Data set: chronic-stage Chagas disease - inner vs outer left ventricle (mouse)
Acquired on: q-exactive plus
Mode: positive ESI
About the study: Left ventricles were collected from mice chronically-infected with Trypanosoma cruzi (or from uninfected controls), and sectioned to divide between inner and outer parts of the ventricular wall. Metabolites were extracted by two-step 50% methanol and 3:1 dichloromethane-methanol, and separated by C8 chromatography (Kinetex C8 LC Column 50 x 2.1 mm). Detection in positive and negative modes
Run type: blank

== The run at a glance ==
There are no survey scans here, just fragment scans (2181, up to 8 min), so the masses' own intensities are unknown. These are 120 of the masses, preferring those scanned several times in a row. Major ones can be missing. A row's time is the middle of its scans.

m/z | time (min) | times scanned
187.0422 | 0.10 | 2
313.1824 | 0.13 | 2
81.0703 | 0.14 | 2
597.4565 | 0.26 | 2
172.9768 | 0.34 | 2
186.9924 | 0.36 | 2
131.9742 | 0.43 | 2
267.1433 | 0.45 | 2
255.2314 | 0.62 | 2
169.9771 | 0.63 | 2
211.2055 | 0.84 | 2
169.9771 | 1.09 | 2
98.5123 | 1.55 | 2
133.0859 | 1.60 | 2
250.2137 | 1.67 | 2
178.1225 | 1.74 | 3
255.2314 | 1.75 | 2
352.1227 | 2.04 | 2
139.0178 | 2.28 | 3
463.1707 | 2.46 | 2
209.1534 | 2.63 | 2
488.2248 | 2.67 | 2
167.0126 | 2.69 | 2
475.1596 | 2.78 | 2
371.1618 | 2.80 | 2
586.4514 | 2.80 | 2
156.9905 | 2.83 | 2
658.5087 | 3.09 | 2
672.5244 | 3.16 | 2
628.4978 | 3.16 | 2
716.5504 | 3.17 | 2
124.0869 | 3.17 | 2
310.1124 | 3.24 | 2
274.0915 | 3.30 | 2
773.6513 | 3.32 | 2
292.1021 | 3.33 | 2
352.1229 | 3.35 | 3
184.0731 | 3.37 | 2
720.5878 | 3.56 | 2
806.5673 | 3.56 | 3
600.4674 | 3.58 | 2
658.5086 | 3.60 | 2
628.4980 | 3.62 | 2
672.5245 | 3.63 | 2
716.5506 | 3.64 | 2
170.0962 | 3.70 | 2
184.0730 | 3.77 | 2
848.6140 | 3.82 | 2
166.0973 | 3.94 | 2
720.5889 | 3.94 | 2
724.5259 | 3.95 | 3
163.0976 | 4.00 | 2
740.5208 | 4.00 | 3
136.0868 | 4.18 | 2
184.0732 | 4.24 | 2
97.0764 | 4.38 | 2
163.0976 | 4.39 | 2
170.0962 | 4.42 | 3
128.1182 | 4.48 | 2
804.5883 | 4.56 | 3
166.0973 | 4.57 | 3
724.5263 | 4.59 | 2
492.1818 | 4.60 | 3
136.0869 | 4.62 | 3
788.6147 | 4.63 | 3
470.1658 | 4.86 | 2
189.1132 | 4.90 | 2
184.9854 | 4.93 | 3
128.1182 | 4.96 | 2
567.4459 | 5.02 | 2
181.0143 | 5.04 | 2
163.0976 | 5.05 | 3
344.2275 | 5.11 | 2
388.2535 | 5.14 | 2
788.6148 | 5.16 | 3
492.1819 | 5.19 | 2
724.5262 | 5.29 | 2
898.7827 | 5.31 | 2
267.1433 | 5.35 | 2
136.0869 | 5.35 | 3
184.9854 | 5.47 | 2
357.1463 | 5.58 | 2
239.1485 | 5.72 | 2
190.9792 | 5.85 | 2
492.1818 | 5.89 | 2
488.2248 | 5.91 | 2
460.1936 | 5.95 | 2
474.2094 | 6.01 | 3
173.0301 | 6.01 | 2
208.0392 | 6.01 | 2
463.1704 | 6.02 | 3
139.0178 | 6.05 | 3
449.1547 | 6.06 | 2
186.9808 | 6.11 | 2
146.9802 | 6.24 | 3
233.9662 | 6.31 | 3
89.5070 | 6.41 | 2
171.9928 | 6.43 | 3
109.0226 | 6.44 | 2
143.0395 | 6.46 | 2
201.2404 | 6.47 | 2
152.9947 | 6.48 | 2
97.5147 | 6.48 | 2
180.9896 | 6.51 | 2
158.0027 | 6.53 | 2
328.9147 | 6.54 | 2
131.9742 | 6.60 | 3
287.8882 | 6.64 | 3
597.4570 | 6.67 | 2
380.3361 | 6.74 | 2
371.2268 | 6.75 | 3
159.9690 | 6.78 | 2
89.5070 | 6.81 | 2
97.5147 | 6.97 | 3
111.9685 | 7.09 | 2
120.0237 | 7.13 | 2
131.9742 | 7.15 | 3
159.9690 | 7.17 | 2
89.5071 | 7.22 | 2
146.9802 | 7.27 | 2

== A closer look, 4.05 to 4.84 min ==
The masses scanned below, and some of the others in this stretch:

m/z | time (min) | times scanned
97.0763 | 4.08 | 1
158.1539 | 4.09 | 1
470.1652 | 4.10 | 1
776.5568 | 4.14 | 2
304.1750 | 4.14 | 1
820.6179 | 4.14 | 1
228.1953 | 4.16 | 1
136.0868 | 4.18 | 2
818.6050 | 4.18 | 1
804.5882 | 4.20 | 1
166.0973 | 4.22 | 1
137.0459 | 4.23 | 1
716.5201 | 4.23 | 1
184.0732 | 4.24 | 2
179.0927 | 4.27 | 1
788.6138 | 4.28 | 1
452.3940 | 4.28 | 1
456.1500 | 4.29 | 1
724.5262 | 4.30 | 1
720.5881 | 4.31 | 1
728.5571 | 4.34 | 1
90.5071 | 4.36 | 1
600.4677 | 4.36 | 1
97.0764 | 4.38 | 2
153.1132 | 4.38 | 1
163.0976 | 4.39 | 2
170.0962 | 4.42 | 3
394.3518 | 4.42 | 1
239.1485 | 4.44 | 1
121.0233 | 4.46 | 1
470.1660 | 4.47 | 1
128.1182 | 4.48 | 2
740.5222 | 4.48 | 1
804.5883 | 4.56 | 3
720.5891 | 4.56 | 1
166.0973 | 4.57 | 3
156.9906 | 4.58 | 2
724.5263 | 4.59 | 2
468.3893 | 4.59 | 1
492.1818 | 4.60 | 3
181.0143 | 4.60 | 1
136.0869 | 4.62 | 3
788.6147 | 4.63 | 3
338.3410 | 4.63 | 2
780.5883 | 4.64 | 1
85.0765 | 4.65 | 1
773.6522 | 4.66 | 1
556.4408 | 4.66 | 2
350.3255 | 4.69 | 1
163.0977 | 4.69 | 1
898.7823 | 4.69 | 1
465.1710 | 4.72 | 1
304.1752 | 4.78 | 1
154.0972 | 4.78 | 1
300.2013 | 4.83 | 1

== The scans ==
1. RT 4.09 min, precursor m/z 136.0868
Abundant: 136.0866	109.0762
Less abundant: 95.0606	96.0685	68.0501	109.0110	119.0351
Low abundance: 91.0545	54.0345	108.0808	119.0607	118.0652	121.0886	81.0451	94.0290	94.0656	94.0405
The ion is C7H10N3+.
Peaks:
  136.0866 precursor
  119.0607 C7H7N2+ loss of NH3
  109.0762 C6H9N2+ loss of HCN
  95.0606 C5H7N2+ loss of C2H3N
  81.0451 C4H5N2+ loss of C3H5N
  68.0501 C4H6N+ loss of C3H4N2
  54.0345 C3H4N+ loss of C4H6N2

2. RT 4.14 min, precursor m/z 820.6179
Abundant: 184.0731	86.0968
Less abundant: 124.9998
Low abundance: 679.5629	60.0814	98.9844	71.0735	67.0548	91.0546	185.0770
Lipid: PC O-40:6 (C48H86NO7P, [M+H]+).
Peaks:
  679.5629 C38H80O7P+
  184.0731 C5H15NO4P+
  124.9998 C2H6O4P+
  86.0968 C5H12N+
  60.0814 C3H10N+

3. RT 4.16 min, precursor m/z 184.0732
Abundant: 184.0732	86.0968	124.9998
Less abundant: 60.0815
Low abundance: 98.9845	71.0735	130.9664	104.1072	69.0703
The ion is C5H15NO4P+. May be an in-source fragment.
Peaks:
  184.0732 precursor
  124.9998 C2H6O4P+ loss of C3H9N
  98.9845 H4O4P+ loss of C5H11N
  86.0968 C5H12N+ loss of H3PO4
  60.0815 C3H10N+

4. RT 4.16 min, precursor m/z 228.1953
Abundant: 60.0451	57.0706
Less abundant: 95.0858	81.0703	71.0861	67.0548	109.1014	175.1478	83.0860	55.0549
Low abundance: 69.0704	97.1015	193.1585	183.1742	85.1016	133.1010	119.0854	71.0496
The ion is C13H26NO2+.
Peaks:
  193.1585 C13H21O+ loss of H2O + NH3
  183.1742 C12H23O+ loss of CH3NO
  175.1478 C13H19+ loss of 2 H2O + NH3
  133.1010 C10H13+
  109.1014 C8H13+
  97.1015 C7H13+
  95.0858 C7H11+
  85.1016 C6H13+
  83.0860 C6H11+
  81.0703 C6H9+
  71.0861 C5H11+
  69.0704 C5H9+
  67.0548 C5H7+
  60.0451 C2H6NO+
  57.0706 C4H9+
  55.0549 C4H7+

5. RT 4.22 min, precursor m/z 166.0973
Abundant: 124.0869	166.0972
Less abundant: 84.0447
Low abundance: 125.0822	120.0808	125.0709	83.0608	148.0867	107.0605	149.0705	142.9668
Likely formula C8H11N3O ([M+H]+, ion C8H12N3O+).
Chance of each structure for C8H11N3O [M+H]+:
  0.09 N-(2,5-dimethylpyrimidin-4-yl)acetamide, CC(=O)Nc1nc(C)ncc1C (in silico)
  0.04 CC(=O)Nc1cnc(C)nc1C (in silico)
  0.04 CC(=O)Nc1nc(C)cnc1C (in silico)
  0.83 something else
Peaks:
  166.0972 precursor
  148.0867 C8H10N3+ loss of H2O
  125.0709 C6H9N2O+ loss of C2H3N
  124.0869 C6H10N3+ loss of C2H2O
  84.0447 C4H6NO+ loss of C4H6N2
  83.0608 C4H7N2+ loss of C4H5NO

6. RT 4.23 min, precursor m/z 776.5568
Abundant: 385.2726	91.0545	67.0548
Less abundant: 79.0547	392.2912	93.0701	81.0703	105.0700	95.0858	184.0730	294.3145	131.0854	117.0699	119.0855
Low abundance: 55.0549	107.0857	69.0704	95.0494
The ion is C45H79NO7P+. Class: Glycerophospholipids.
Peaks:
  392.2912 C24H40O4+•
  385.2726 C18H42O6P+
  184.0730 C5H15NO4P+
  131.0854 C10H11+
  119.0855 C9H11+
  117.0699 C9H9+
  107.0857 C8H11+
  105.0700 C8H9+
  95.0858 C7H11+
  95.0494 C6H7O+
  93.0701 C7H9+
  91.0545 C7H7+
  81.0703 C6H9+
  79.0547 C6H7+
  69.0704 C5H9+
  67.0548 C5H7+
  55.0549 C4H7+

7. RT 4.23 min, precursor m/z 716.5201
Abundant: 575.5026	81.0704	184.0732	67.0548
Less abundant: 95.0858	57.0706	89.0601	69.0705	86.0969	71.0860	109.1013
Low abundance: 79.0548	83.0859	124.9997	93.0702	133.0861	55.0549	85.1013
The ion is C39H75NO8P+.
Peaks:
  575.5026 C37H67O4+
  184.0732 C5H15NO4P+
  124.9997 C2H6O4P+
  109.1013 C8H13+
  95.0858 C7H11+
  93.0702 C7H9+
  86.0969 C5H12N+
  85.1013 C6H13+
  83.0859 C6H11+
  81.0704 C6H9+
  79.0548 C6H7+
  71.0860 C5H11+
  69.0705 C5H9+
  67.0548 C5H7+
  57.0706 C4H9+
  55.0549 C4H7+

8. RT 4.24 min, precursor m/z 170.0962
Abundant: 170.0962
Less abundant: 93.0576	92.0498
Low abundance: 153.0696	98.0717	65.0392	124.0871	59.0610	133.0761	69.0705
The ion is C12H12N+. Class: Benzene and substituted derivatives.
Peaks:
  170.0962 precursor
  153.0696 C12H9+ loss of NH3
  93.0576 C6H7N+•
  92.0498 C6H6N+ loss of C6H6
  65.0392 C5H5+

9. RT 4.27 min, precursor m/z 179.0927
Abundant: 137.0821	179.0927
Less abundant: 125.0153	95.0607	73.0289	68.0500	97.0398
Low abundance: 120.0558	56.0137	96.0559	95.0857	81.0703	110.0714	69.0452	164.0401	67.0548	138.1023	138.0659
The ion is C8H11N4O+. Class: Azoles.
Peaks:
  179.0927 precursor
  138.0659 C6H8N3O+ loss of C2H3N
  137.0821 C6H9N4+ loss of C2H2O
  120.0558 C6H6N3+ loss of C2H5NO
  110.0714 C5H8N3+ loss of C3H3NO
  97.0398 C4H5N2O+ loss of C4H6N2
  96.0559 C4H6N3+ loss of C4H5NO
  95.0607 C5H7N2+ loss of C3H4N2O
  81.0703 C6H9+ loss of C2H2N4O
  69.0452 C3H5N2+
  68.0500 C4H6N+
  67.0548 C5H7+
  56.0137 C2H2NO+

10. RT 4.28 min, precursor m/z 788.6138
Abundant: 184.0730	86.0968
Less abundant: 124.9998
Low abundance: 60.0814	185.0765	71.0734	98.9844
[M+H]+ of PC 36:1, C44H86NO8P (rule-based lipid annotation).
Peaks:
  184.0730 C5H15NO4P+
  124.9998 C2H6O4P+
  86.0968 C5H12N+
  60.0814 C3H10N+

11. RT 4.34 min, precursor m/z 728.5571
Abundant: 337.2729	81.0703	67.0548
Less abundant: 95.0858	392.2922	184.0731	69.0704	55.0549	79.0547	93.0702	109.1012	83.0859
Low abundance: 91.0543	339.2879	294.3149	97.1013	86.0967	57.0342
The ion is C41H79NO7P+.
Peaks:
  392.2922 C20H43NO4P+
  337.2729 C21H37O3+
  294.3149 C20H40N+
  184.0731 C5H15NO4P+
  109.1012 C8H13+
  97.1013 C7H13+
  95.0858 C7H11+
  93.0702 C7H9+
  91.0543 C7H7+
  86.0967 C5H12N+
  83.0859 C6H11+
  81.0703 C6H9+
  79.0547 C6H7+
  69.0704 C5H9+
  67.0548 C5H7+
  57.0342 C3H5O+
  55.0549 C4H7+

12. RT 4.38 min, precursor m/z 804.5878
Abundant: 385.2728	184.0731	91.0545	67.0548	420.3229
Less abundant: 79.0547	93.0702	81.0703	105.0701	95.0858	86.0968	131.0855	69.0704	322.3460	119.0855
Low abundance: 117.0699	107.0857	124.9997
The ion is C47H83NO7P+. Class: Glycerophospholipids.
Peaks:
  420.3229 C22H47NO4P+
  322.3460 C22H44N+
  184.0731 C5H15NO4P+
  131.0855 C10H11+
  124.9997 C2H6O4P+
  119.0855 C9H11+
  117.0699 C9H9+
  107.0857 C8H11+
  105.0701 C8H9+
  95.0858 C7H11+
  93.0702 C7H9+
  91.0545 C7H7+
  86.0968 C5H12N+
  81.0703 C6H9+
  79.0547 C6H7+
  69.0704 C5H9+
  67.0548 C5H7+

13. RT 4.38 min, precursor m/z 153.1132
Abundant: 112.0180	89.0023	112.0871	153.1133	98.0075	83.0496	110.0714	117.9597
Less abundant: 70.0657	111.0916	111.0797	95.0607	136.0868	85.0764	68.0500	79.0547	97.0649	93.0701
Best ion formula, uncertain: C7H13N4+.

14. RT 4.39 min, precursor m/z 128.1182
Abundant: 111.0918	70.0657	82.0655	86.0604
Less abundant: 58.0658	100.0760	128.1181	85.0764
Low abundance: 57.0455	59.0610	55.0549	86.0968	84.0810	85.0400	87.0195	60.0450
The ion is C6H14N3+.
Chance of each structure for C6H13N3 [M+H]+:
  0.10 3-(3-aminopropylamino)propanenitrile, N#CCCNCCCN
  0.06 (2-methyl-1,4,5,6-tetrahydropyrimidin-6-yl)methanamine, CC1=NCCC(CN)N1
  0.84 something else
Peaks:
  128.1181 precursor
  111.0918 C6H11N2+ loss of NH3
  86.0968 C5H12N+ loss of CH2N2
  85.0764 C4H9N2+ loss of C2H5N
  84.0810 C5H10N+ loss of CH4N2
  82.0655 C5H8N+ loss of CH6N2
  70.0657 C4H8N+ loss of C2H6N2
  59.0610 C2H7N2+ loss of C4H7N
  58.0658 C3H8N+ loss of C3H6N2
  57.0455 C2H5N2+ loss of C4H9N
  55.0549 C4H7+ loss of C2H7N3

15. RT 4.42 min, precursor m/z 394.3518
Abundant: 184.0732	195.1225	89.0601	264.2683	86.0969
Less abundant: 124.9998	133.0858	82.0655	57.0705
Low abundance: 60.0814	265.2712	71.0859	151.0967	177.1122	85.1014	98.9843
By mass alone: 151.0967 C6H15O4+, 133.0858 C6H13O3+, 89.0601 C4H9O2+, 86.0969 C5H12N+, 82.0655 C5H8N+, 71.0859 C5H11+, 60.0814 C3H10N+, 57.0705 C4H9+.

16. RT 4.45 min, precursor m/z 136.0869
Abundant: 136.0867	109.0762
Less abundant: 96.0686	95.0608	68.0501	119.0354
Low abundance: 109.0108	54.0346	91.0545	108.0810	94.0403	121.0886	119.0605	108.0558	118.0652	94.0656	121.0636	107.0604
The ion is C7H10N3+.
Peaks:
  136.0867 precursor
  119.0605 C7H7N2+ loss of NH3
  109.0762 C6H9N2+ loss of HCN
  108.0558 C5H6N3+ loss of C2H4
  95.0608 C5H7N2+ loss of C2H3N
  94.0656 C6H8N+ loss of CH2N2
  94.0403 C4H4N3+ loss of C3H6
  68.0501 C4H6N+ loss of C3H4N2
  54.0346 C3H4N+ loss of C4H6N2

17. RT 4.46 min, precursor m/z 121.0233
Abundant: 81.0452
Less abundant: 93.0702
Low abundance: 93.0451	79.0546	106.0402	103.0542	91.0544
Unknown.

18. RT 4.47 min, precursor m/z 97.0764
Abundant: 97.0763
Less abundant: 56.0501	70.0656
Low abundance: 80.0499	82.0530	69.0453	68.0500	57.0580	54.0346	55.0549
The ion is C5H9N2+.
Peaks:
  97.0763 precursor
  80.0499 C5H6N+ loss of NH3
  70.0656 C4H8N+ loss of HCN
  69.0453 C3H5N2+ loss of C2H4
  68.0500 C4H6N+ loss of CH3N
  56.0501 C3H6N+ loss of C2H3N
  54.0346 C3H4N+ loss of C2H5N

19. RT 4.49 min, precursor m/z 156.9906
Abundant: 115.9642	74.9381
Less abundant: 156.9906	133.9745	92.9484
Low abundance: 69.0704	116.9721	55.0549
Reads as inorganic or metal-containing ion.

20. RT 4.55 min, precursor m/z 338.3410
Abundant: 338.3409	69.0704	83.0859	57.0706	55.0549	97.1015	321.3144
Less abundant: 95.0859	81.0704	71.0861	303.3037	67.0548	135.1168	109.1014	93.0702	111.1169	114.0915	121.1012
Likely formula C22H43NO ([M+H]+, ion C22H44NO+). Class: Fatty Acyls.
Peaks:
  338.3409 precursor
  321.3144 C22H41O+ loss of NH3
  135.1168 C10H15+
  121.1012 C9H13+
  114.0915 C6H12NO+
  111.1169 C8H15+
  109.1014 C8H13+
  97.1015 C7H13+
  95.0859 C7H11+
  93.0702 C7H9+
  83.0859 C6H11+
  81.0704 C6H9+
  71.0861 C5H11+
  69.0704 C5H9+
  67.0548 C5H7+
  57.0706 C4H9+
  55.0549 C4H7+

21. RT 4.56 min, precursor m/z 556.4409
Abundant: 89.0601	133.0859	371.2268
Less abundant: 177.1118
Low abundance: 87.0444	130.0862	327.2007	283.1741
Likely Octaethylene glycol monododecyl ether, CCCCCCCCCCCCOCCOCCOCCOCCOCCOCCOCCOCCO or a close isomer (C28H58O9, [M+NH4]+).
Peaks:
  371.2268 C16H35O9+
  327.2007 C14H31O8+
  177.1118 C8H17O4+
  133.0859 C6H13O3+
  89.0601 C4H9O2+
  87.0444 C4H7O2+

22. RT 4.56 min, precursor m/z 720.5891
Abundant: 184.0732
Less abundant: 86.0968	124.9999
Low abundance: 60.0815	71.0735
[M+H]+ of PC O-32:0, C40H82NO7P (rule-based lipid annotation).
Peaks:
  184.0732 C5H15NO4P+
  124.9999 C2H6O4P+
  86.0968 C5H12N+
  60.0815 C3H10N+

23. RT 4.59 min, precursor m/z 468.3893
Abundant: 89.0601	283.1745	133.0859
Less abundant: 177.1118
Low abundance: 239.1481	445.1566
Likely formula C24H50O7 ([M+NH4]+, ion C24H54NO7+).
Chance of each structure for C24H50O7 [M+NH4]+:
  0.21 Hexaethylene glycol monododecyl ether, CCCCCCCCCCCCOCCOCCOCCOCCOCCOCCO
  0.05 CCCCCCCCCCC(C)OCCOCCOCCOCCOCCOCCO (in silico)
  0.74 something else
Peaks:
  283.1745 C12H27O7+

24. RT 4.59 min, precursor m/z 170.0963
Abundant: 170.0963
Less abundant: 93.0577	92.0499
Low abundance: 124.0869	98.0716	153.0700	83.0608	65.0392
The ion is C12H12N+. Class: Benzene and substituted derivatives.
Peaks:
  170.0963 precursor
  153.0700 C12H9+ loss of NH3
  93.0577 C6H7N+•
  92.0499 C6H6N+ loss of C6H6

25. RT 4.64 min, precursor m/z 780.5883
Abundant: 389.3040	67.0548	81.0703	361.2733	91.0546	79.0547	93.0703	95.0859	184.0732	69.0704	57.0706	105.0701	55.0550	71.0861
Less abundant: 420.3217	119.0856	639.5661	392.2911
Precursor ion composition C45H83NO7P+; no structure assigned.
Peaks:
  392.2911 C24H40O4+•
  389.3040 C25H41O3+
  361.2733 C23H37O3+
  184.0732 C5H15NO4P+
  119.0856 C9H11+
  105.0701 C8H9+
  95.0859 C7H11+
  93.0703 C7H9+
  91.0546 C7H7+
  81.0703 C6H9+
  79.0547 C6H7+
  71.0861 C5H11+
  69.0704 C5H9+
  67.0548 C5H7+
  57.0706 C4H9+
  55.0550 C4H7+

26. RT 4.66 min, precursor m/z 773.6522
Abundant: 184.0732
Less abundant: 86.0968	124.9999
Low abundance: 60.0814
[M+H]+ of SM 39:1;O2, C44H89N2O6P (rule-based lipid annotation).
Peaks:
  184.0732 C5H15NO4P+
  124.9999 C2H6O4P+
  86.0968 C5H12N+
  60.0814 C3H10N+

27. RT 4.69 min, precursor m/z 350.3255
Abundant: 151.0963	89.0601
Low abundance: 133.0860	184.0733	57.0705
Tentatively 2-[2-(2-tridecoxyethoxy)ethoxy]ethanol, CCCCCCCCCCCCCOCCOCCOCCO or a related isomer (C19H40O4, [M+NH4]+). Class: Organooxygen compounds.
Chance of each structure for C19H40O4 [M+NH4]+:
  0.31 2-[2-(2-tridecoxyethoxy)ethoxy]ethanol, CCCCCCCCCCCCCOCCOCCOCCO
  0.09 2-[2-(2-tridecan-2-yloxyethoxy)ethoxy]ethanol, CCCCCCCCCCCC(C)OCCOCCOCCO
  0.60 something else
Peaks:
  151.0963 C6H15O4+
  57.0705 C4H9+

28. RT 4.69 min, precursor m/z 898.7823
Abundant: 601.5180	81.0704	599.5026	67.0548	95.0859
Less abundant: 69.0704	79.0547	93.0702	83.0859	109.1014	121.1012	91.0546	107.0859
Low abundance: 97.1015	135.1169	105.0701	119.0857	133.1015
Lipid: TG 54:5 (C57H100O6, [M+NH4]+).
Peaks:
  601.5180 C39H69O4+
  599.5026 C39H67O4+
  135.1169 C10H15+
  133.1015 C10H13+
  121.1012 C9H13+
  119.0857 C9H11+
  109.1014 C8H13+
  107.0859 C8H11+
  105.0701 C8H9+
  97.1015 C7H13+
  95.0859 C7H11+
  93.0702 C7H9+
  91.0546 C7H7+
  83.0859 C6H11+
  81.0704 C6H9+
  79.0547 C6H7+
  69.0704 C5H9+
  67.0548 C5H7+

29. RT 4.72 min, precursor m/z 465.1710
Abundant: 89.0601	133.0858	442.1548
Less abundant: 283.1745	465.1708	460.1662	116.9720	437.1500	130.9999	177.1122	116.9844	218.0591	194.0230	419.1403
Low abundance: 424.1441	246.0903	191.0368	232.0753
By mass alone: 133.0858 C6H13O3+, 89.0601 C4H9O2+.

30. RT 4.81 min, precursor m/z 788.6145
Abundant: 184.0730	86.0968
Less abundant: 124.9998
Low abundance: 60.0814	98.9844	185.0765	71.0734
Lipid: PC 36:1 (C44H86NO8P, [M+H]+). Sum composition; the individual chains are not resolved.
Peaks:
  184.0730 C5H15NO4P+
  124.9998 C2H6O4P+
  86.0968 C5H12N+
  60.0814 C3H10N+

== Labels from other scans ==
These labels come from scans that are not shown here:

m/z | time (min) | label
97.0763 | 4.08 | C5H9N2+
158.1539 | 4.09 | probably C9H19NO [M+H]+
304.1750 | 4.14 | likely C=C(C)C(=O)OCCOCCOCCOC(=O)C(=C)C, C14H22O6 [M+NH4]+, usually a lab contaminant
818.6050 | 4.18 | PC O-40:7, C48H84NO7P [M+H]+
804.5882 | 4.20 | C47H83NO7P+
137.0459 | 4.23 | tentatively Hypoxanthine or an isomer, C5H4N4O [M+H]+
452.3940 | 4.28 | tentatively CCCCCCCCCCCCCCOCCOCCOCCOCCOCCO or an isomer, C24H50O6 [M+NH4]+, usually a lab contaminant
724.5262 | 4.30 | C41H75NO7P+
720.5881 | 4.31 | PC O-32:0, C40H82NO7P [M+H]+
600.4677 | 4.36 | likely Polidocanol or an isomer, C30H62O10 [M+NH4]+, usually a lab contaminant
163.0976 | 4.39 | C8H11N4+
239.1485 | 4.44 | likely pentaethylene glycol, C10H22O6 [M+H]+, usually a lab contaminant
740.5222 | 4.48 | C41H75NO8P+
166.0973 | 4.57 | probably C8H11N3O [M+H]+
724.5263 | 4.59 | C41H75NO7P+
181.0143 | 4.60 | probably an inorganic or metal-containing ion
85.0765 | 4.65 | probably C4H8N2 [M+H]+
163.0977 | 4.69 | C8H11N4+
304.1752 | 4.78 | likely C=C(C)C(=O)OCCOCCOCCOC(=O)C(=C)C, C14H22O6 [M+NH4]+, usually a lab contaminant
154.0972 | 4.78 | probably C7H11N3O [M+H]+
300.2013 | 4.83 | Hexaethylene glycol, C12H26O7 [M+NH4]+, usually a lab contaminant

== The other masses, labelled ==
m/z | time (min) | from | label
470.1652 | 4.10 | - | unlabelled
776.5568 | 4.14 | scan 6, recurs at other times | C45H79NO7P+ (perhaps background, or a peak's tail)
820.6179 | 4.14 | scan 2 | PC O-40:6, C48H86NO7P [M+H]+
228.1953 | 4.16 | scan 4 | C13H26NO2+
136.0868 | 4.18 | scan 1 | C7H10N3+
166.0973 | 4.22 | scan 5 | probably C8H11N3O [M+H]+
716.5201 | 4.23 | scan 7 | C39H75NO8P+
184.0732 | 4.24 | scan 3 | C5H15NO4P+
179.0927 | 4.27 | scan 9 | C8H11N4O+
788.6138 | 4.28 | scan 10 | PC 36:1, C44H86NO8P [M+H]+
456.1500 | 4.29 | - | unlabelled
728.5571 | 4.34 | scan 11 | C41H79NO7P+
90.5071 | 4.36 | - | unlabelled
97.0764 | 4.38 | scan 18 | C5H9N2+
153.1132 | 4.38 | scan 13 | tentatively C7H13N4+
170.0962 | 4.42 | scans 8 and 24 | C12H12N+
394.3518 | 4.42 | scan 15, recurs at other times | unlabelled (perhaps background, or a peak's tail)
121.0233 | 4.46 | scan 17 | unlabelled
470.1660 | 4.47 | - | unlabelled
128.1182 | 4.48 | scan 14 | C6H14N3+
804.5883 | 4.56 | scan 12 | C47H83NO7P+
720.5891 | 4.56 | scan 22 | PC O-32:0, C40H82NO7P [M+H]+
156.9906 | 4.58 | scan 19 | probably an inorganic or metal-containing ion
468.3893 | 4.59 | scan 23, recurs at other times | probably C24H50O7 [M+NH4]+ (perhaps background, or a peak's tail)
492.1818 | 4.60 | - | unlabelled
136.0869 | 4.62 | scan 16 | C7H10N3+
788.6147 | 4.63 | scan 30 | PC 36:1, C44H86NO8P [M+H]+
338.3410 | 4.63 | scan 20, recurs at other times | probably C22H43NO [M+H]+ (perhaps background, or a peak's tail)
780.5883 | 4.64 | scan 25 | C45H83NO7P+
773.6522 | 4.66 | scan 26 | SM 39:1;O2, C44H89N2O6P [M+H]+
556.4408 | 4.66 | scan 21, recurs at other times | likely Octaethylene glycol monododecyl ether or an isomer, C28H58O9 [M+NH4]+, usually a lab contaminant (perhaps background, or a peak's tail)
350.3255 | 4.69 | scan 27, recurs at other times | tentatively 2-[2-(2-tridecoxyethoxy)ethoxy]ethanol or an isomer, C19H40O4 [M+NH4]+, usually a lab contaminant (perhaps background, or a peak's tail)
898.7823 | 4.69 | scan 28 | TG 54:5, C57H100O6 [M+NH4]+
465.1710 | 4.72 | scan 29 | unlabelled